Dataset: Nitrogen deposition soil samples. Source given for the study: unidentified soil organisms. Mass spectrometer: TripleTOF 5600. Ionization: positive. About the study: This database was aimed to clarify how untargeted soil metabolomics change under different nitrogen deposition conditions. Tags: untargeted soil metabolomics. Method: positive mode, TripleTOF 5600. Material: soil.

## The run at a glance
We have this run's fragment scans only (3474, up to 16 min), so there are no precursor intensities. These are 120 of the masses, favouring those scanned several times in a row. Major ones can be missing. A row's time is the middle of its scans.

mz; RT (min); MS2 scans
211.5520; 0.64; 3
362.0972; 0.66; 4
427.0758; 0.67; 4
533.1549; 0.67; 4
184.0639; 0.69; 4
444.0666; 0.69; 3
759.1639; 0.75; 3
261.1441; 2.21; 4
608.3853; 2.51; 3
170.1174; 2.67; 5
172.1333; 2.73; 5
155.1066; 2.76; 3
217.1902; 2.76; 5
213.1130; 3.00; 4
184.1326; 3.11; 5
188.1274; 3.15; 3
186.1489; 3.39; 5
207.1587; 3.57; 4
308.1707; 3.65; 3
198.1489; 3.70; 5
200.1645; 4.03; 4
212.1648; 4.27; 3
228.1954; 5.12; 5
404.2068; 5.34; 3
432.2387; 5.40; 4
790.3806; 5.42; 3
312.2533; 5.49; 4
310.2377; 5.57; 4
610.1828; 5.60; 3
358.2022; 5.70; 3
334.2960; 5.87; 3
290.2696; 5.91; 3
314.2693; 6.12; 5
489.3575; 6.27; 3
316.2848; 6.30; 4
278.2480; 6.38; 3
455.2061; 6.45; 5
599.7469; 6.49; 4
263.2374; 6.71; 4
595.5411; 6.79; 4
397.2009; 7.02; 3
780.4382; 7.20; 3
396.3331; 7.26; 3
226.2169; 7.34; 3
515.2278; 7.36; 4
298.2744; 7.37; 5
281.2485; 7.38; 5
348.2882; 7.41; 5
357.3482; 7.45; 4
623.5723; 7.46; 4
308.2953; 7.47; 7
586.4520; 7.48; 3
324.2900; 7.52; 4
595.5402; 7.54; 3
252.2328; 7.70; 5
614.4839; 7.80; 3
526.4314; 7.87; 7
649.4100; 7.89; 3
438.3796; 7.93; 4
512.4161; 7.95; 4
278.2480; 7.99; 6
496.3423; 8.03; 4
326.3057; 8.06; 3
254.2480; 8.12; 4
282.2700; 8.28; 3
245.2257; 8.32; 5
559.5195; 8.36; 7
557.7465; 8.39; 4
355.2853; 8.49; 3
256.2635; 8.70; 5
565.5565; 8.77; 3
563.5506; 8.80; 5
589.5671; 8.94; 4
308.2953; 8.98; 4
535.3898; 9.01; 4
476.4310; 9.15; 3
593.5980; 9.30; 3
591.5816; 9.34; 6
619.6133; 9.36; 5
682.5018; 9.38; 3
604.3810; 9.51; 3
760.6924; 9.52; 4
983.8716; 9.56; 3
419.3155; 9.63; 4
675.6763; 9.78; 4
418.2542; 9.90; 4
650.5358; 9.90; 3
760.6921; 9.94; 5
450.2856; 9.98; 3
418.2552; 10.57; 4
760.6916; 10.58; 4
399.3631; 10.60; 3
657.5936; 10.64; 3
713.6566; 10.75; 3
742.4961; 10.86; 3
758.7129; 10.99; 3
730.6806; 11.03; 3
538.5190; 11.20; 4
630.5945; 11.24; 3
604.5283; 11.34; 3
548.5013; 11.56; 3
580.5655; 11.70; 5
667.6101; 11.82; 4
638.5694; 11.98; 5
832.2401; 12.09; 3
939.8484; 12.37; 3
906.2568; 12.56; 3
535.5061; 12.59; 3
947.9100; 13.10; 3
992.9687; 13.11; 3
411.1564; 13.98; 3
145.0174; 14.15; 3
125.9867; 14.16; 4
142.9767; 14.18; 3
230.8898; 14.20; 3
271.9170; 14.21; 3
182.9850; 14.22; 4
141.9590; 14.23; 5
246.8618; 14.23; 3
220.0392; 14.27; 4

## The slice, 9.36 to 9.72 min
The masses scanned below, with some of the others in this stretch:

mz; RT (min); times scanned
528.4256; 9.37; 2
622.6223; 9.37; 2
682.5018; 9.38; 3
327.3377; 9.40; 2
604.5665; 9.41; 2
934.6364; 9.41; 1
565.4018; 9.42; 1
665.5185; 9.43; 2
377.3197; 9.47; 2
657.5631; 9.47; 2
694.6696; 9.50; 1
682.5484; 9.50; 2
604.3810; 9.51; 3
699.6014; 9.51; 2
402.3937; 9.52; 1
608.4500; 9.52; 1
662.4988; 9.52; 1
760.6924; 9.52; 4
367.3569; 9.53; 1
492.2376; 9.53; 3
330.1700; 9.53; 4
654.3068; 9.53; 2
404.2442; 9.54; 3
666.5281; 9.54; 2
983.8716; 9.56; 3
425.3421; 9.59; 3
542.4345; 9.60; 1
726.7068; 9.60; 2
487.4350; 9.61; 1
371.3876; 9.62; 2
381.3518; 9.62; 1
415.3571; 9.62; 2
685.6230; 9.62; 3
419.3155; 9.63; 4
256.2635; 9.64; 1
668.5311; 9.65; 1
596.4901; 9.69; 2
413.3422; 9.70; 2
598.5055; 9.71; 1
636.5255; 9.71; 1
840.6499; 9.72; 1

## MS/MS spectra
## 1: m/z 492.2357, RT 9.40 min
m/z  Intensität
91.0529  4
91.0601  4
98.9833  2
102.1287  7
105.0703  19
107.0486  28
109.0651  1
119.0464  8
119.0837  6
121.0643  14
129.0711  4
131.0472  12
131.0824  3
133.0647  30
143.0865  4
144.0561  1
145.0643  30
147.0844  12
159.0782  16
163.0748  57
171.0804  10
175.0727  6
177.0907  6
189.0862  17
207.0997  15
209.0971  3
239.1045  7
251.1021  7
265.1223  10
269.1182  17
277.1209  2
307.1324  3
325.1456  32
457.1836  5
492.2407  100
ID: Ion formula C29H34NO6+; adduct and structure open. Estimated probability 0.99.
Fragment ions: 105.0703 C8H9+ | 107.0486 C7H7O+ | 121.0643 C8H9O+ | 129.0711 C10H9+ | 133.0647 C9H9O+ | 143.0865 C11H11+ | 145.0643 C10H9O+ | 163.0748 C10H11O2+ | 171.0804 C12H11O+ | 177.0907 C11H13O2+ | 209.0971 C15H13O+ | 265.1223 C18H17O2+ | 269.1182 C17H17O3+ | 307.1324 C20H19O3+ | 492.2407 precursor

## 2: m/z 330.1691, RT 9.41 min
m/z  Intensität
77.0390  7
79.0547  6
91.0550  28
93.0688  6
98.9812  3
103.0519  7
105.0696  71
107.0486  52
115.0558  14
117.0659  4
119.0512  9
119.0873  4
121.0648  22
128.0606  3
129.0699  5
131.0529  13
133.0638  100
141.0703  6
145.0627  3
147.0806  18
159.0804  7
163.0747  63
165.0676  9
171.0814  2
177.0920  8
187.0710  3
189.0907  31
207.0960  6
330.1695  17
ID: Level 3: C19H20O4 | [M+NH4]+ | 2,2`-{Methylenebis[(4,1-phenylene)oxymethylene]}bis(oxirane) or isomer | c1cc(OCC2CO2)ccc1Cc1ccc(OCC2CO2)cc1.
Fragment ions: 77.0390 C6H5+ | 79.0547 C6H7+ | 91.0550 C7H7+ | 93.0688 C7H9+ | 107.0486 C7H7O+ | 121.0648 C8H9O+ | 129.0699 C10H9+ | 133.0638 C9H9O+ | 141.0703 C11H9+ | 147.0806 C10H11O+ | 159.0804 C11H11O+ | 163.0747 C10H11O2+ | 171.0814 C12H11O+ | 189.0907 C12H13O2+ | 330.1695 precursor

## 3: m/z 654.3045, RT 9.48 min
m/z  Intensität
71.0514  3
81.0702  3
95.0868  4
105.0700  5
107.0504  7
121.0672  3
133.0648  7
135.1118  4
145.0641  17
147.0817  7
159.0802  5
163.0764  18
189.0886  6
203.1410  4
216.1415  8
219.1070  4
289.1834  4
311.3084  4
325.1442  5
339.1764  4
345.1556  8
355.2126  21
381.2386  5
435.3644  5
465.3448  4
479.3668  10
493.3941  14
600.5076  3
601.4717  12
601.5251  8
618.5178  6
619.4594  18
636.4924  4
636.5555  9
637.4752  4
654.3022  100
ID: Small ions: 135.1118 C5H15N2O2+, 107.0504 C7H7O+, 105.0700 C8H9+, 81.0702 C6H9+.

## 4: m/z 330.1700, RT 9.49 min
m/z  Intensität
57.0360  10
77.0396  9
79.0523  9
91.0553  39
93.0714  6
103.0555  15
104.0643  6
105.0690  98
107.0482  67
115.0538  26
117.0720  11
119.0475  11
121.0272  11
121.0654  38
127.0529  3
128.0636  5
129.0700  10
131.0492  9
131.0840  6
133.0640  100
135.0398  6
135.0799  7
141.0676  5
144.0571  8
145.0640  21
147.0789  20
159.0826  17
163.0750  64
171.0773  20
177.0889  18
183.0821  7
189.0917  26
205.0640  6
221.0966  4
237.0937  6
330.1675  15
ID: Tentative: 2,2`-{Methylenebis[(4,1-phenylene)oxymethylene]}bis(oxirane) (C19H20O4, [M+NH4]+), c1cc(OCC2CO2)ccc1Cc1ccc(OCC2CO2)cc1, or a close isomer.
Fragment ions: 77.0396 C6H5+ | 91.0553 C7H7+ | 107.0482 C7H7O+ | 115.0538 C9H7+ | 121.0654 C8H9O+ | 129.0700 C10H9+ | 133.0640 C9H9O+ | 145.0640 C10H9O+ | 163.0750 C10H11O2+ | 189.0917 C12H13O2+ | 221.0966 C16H13O+ | 330.1675 precursor

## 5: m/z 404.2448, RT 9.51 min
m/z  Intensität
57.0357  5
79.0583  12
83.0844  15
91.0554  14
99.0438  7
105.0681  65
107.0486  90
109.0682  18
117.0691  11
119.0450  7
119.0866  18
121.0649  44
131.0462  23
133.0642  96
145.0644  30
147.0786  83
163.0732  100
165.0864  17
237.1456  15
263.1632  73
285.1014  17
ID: Ion formula C23H34NO5+; adduct and structure open. Estimated probability 0.98.
Fragment ions: 83.0844 C6H11+ | 91.0554 C7H7+ | 99.0438 C5H7O2+ | 107.0486 C7H7O+ | 117.0691 C9H9+ | 119.0866 C9H11+ | 121.0649 C8H9O+ | 133.0642 C9H9O+ | 145.0644 C10H9O+ | 263.1632 C16H23O3+

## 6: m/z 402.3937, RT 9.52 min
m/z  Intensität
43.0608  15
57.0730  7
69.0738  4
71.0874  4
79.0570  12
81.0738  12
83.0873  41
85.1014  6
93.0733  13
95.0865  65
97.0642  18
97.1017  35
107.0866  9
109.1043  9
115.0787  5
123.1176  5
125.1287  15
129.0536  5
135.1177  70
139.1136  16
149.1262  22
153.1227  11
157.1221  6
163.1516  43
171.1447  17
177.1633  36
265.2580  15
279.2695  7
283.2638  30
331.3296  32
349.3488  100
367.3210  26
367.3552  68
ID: Tentative composition C24H52NO3+. Estimated probability 0.61.
Fragment ions: 85.1014 C6H13+ | 95.0865 C7H11+ | 97.0642 C6H9O+ | 97.1017 C7H13+ | 107.0866 C8H11+ | 123.1176 C9H15+ | 135.1177 C10H15+ | 157.1221 C9H17O2+ | 177.1633 C13H21+ | 349.3488 C24H45O+ loss of 2 H2O + NH3 | 367.3552 C24H47O2+ loss of H2O + NH3
Possible structures for C24H48O3 [M+NH4]+ (probability): hexyl 12-hydroxyoctadecanoate, CCCCCCOC(=O)CCCCCCCCCCC(O)CCCCCC 11% | 22-hydroxytetracosanoic acid, CCC(O)CCCCCCCCCCCCCCCCCCCCC(=O)O 4% | 5-hydroxytetracosanoic acid, CCCCCCCCCCCCCCCCCCCC(O)CCCC(=O)O 3% | none of these 82%

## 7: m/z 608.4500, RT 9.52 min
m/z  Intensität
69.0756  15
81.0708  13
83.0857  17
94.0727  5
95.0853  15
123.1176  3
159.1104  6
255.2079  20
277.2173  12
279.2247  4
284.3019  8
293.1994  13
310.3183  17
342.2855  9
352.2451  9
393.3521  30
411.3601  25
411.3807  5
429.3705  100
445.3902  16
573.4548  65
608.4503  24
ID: Tentative composition C35H62NO7+. This scan alone may not settle the call. Estimated probability 0.81.
Fragment ions: 81.0708 C6H9+ | 83.0857 C6H11+ | 95.0853 C7H11+ | 277.2173 C18H29O2+ | 293.1994 C17H27NO3+• | 411.3601 C29H47O+ | 411.3807 C26H51O3+ | 429.3705 C29H49O2+ | 445.3902 C26H53O5+ | 608.4503 precursor

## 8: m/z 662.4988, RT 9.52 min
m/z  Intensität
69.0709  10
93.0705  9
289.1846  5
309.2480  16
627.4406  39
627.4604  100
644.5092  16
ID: Tentative composition C37H69NNaO7+. This ion alone may not settle the call. Estimated probability 0.83.
Fragment ions: 69.0709 C5H9+ | 93.0705 C7H9+

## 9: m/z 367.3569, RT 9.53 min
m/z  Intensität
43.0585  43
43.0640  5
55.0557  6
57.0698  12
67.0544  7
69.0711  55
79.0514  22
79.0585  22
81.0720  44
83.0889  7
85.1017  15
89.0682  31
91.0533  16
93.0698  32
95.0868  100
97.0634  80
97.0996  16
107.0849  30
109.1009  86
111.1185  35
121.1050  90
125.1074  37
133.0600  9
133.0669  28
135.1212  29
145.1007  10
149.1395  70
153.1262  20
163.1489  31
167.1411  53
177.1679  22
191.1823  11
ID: Ion formula C24H47O2+; adduct and structure open.

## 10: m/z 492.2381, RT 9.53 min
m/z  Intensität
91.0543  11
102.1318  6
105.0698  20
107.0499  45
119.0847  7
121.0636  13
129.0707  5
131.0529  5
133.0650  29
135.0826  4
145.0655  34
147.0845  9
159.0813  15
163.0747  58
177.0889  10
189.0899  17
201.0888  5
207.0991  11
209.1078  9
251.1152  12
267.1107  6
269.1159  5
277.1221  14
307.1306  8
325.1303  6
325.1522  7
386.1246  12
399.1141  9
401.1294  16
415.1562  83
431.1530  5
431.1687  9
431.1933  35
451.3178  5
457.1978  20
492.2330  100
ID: Small ions: 129.0707 C10H9+, 107.0499 C7H7O+, 105.0698 C8H9+, 91.0543 C7H7+.

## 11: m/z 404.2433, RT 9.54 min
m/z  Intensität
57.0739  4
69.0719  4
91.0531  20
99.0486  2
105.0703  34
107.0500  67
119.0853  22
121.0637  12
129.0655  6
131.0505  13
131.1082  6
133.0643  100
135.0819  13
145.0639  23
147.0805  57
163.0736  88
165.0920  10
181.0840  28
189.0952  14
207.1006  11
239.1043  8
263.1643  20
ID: Ion formula C23H34NO5+; adduct and structure open. Estimated probability 0.98.
Fragment ions: 91.0531 C7H7+ | 105.0703 C8H9+ | 107.0500 C7H7O+ | 119.0853 C9H11+ | 121.0637 C8H9O+ | 133.0643 C9H9O+ | 145.0639 C10H9O+ | 147.0805 C10H11O+ | 165.0920 C10H13O2+ | 207.1006 C12H15O3+ | 263.1643 C16H23O3+

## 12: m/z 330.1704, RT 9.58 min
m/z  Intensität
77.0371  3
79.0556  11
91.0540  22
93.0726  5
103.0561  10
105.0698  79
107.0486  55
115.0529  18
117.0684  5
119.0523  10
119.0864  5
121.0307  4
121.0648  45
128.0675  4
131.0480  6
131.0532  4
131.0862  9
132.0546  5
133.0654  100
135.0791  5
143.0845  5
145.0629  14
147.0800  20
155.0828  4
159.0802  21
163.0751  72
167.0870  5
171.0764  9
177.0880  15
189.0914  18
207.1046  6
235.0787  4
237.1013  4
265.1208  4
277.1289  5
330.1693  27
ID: [M+NH4]+ of C19H20O4. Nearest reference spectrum 2,2`-{Methylenebis[(4,1-phenylene)oxymethylene]}bis(oxirane), c1cc(OCC2CO2)ccc1Cc1ccc(OCC2CO2)cc1; the fit is partial, so an isomer is as likely.
Fragment ions: 91.0540 C7H7+ | 107.0486 C7H7O+ | 119.0864 C9H11+ | 121.0648 C8H9O+ | 133.0654 C9H9O+ | 143.0845 C11H11+ | 147.0800 C10H11O+ | 159.0802 C11H11O+ | 163.0751 C10H11O2+ | 189.0914 C12H13O2+ | 330.1693 precursor

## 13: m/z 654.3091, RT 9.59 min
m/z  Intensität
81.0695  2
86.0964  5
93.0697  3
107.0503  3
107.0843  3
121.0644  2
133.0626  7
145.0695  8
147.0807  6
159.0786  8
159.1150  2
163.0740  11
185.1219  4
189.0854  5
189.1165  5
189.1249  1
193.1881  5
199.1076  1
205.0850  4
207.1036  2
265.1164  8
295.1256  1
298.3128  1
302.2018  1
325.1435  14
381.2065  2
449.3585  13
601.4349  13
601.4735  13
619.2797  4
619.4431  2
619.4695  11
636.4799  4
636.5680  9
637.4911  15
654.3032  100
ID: Tentative composition C39H44NO8+. This scan alone may not settle the call.

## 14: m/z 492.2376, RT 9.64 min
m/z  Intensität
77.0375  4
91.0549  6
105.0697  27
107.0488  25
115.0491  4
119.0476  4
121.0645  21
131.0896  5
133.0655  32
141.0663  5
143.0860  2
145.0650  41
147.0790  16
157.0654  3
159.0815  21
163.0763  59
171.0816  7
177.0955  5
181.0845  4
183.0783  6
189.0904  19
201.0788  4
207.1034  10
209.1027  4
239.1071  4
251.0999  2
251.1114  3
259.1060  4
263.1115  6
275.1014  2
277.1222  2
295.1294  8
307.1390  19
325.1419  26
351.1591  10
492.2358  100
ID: Ion formula C29H34NO6+; adduct and structure open. Estimated probability 0.99.
Fragment ions: 77.0375 C6H5+ | 91.0549 C7H7+ | 105.0697 C8H9+ | 107.0488 C7H7O+ | 121.0645 C8H9O+ | 133.0655 C9H9O+ | 143.0860 C11H11+ | 145.0650 C10H9O+ | 157.0654 C11H9O+ | 159.0815 C11H11O+ | 163.0763 C10H11O2+ | 171.0816 C12H11O+ | 189.0904 C12H13O2+ | 207.1034 C15H13N+• | 209.1027 C8H17O6+ | 239.1071 C16H15O2+ | 307.1390 C16H21NO5+• | 325.1419 C20H21O4+ | 351.1591 C22H23O4+ | 492.2358 precursor

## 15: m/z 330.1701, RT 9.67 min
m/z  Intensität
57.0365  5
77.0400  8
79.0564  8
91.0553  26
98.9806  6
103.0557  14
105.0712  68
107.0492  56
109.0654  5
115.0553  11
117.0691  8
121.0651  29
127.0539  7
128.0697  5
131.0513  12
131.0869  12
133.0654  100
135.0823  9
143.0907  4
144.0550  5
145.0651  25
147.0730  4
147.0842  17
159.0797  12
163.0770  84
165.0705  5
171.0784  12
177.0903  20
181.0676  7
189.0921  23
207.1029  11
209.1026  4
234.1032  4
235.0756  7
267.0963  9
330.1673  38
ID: Tentatively c1cc(OCC2CO2)ccc1Cc1ccc(OCC2CO2)cc1 or a related isomer (C19H20O4, [M+NH4]+). Estimated probability 0.56. Class: Benzene and substituted derivatives.
Fragment ions: 91.0553 C7H7+ | 105.0712 C8H9+ | 107.0492 C7H7O+ | 109.0654 C7H9O+ | 115.0553 C9H7+ | 117.0691 C9H9+ | 121.0651 C8H9O+ | 127.0539 C10H7+ | 133.0654 C9H9O+ | 145.0651 C10H9O+ | 159.0797 C11H11O+ | 165.0705 C13H9+ | 177.0903 C11H13O2+ | 189.0921 C12H13O2+ | 207.1029 C12H15O3+ | 235.0756 C16H11O2+ | 330.1673 precursor
Possible structures for C19H20O4 [M+NH4]+ (probability): c1cc(OCC2CO2)ccc1Cc1ccc(OCC2CO2)cc1 30% | c1ccc(OCC2CO2)c(Cc2ccccc2OCC2CO2)c1 12% | c1ccc(OCC2CO2)c(Cc2ccc(OCC3CO3)cc2)c1 7% | none of these 51%

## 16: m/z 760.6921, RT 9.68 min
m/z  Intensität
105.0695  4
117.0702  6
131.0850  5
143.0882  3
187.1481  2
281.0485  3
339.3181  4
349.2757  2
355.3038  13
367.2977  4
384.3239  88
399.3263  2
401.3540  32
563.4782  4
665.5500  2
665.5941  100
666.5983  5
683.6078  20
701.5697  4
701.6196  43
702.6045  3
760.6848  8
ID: Neutral losses: C3H9N to 701.6196. Small ions: 117.0702 C9H9+.

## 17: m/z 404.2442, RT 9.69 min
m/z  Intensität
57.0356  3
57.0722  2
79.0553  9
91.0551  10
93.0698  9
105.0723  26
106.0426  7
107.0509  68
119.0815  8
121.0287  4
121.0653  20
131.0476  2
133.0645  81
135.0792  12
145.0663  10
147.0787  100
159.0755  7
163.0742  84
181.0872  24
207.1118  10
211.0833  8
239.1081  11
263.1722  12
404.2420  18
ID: Ion C23H34NO5+, likely [M+H]+ of C23H33NO5; structure open. Estimated probability 0.87.
Fragment ions: 79.0553 C6H7+ | 91.0551 C7H7+ | 93.0698 C7H9+ | 121.0653 C8H9O+ | 133.0645 C9H9O+ | 163.0742 C10H11O2+ | 181.0872 C10H13O3+ | 404.2420 precursor

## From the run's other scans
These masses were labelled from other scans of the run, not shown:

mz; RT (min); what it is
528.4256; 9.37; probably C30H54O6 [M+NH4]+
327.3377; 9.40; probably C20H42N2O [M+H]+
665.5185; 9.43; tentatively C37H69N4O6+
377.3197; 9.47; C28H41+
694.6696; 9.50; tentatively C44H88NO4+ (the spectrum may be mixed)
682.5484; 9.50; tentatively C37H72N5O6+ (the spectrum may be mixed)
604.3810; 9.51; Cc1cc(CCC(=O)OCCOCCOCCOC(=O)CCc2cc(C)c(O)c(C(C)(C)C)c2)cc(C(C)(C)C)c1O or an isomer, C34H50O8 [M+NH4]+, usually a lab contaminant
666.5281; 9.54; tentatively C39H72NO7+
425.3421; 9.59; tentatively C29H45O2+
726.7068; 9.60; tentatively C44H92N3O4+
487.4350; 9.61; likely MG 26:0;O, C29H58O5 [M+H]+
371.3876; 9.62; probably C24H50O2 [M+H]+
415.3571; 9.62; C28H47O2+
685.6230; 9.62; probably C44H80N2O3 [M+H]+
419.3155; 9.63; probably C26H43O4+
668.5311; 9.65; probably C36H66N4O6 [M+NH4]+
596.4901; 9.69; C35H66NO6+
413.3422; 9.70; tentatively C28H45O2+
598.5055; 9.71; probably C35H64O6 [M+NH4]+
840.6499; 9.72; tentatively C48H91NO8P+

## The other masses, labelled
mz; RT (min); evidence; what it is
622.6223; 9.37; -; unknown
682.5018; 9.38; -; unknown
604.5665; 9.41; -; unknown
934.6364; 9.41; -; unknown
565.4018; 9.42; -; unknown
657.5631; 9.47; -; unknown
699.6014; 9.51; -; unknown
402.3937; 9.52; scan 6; tentatively C24H52NO3+
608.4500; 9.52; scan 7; tentatively C35H62NO7+
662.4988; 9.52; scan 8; tentatively C37H69NNaO7+
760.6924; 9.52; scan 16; unknown
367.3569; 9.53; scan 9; probably C24H47O2+
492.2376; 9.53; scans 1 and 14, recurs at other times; C29H34NO6+ (perhaps background, or a peak's tail)
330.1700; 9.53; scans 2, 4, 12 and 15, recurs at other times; tentatively 2,2`-{Methylenebis[(4,1-phenylene)oxymethylene]}bis(oxirane) or an isomer, C19H20O4 [M+NH4]+, usually a lab contaminant (perhaps background, or a peak's tail)
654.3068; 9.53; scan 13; tentatively C39H44NO8+
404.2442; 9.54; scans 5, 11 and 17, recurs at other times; probably C23H33NO5 [M+H]+ (perhaps background, or a peak's tail)
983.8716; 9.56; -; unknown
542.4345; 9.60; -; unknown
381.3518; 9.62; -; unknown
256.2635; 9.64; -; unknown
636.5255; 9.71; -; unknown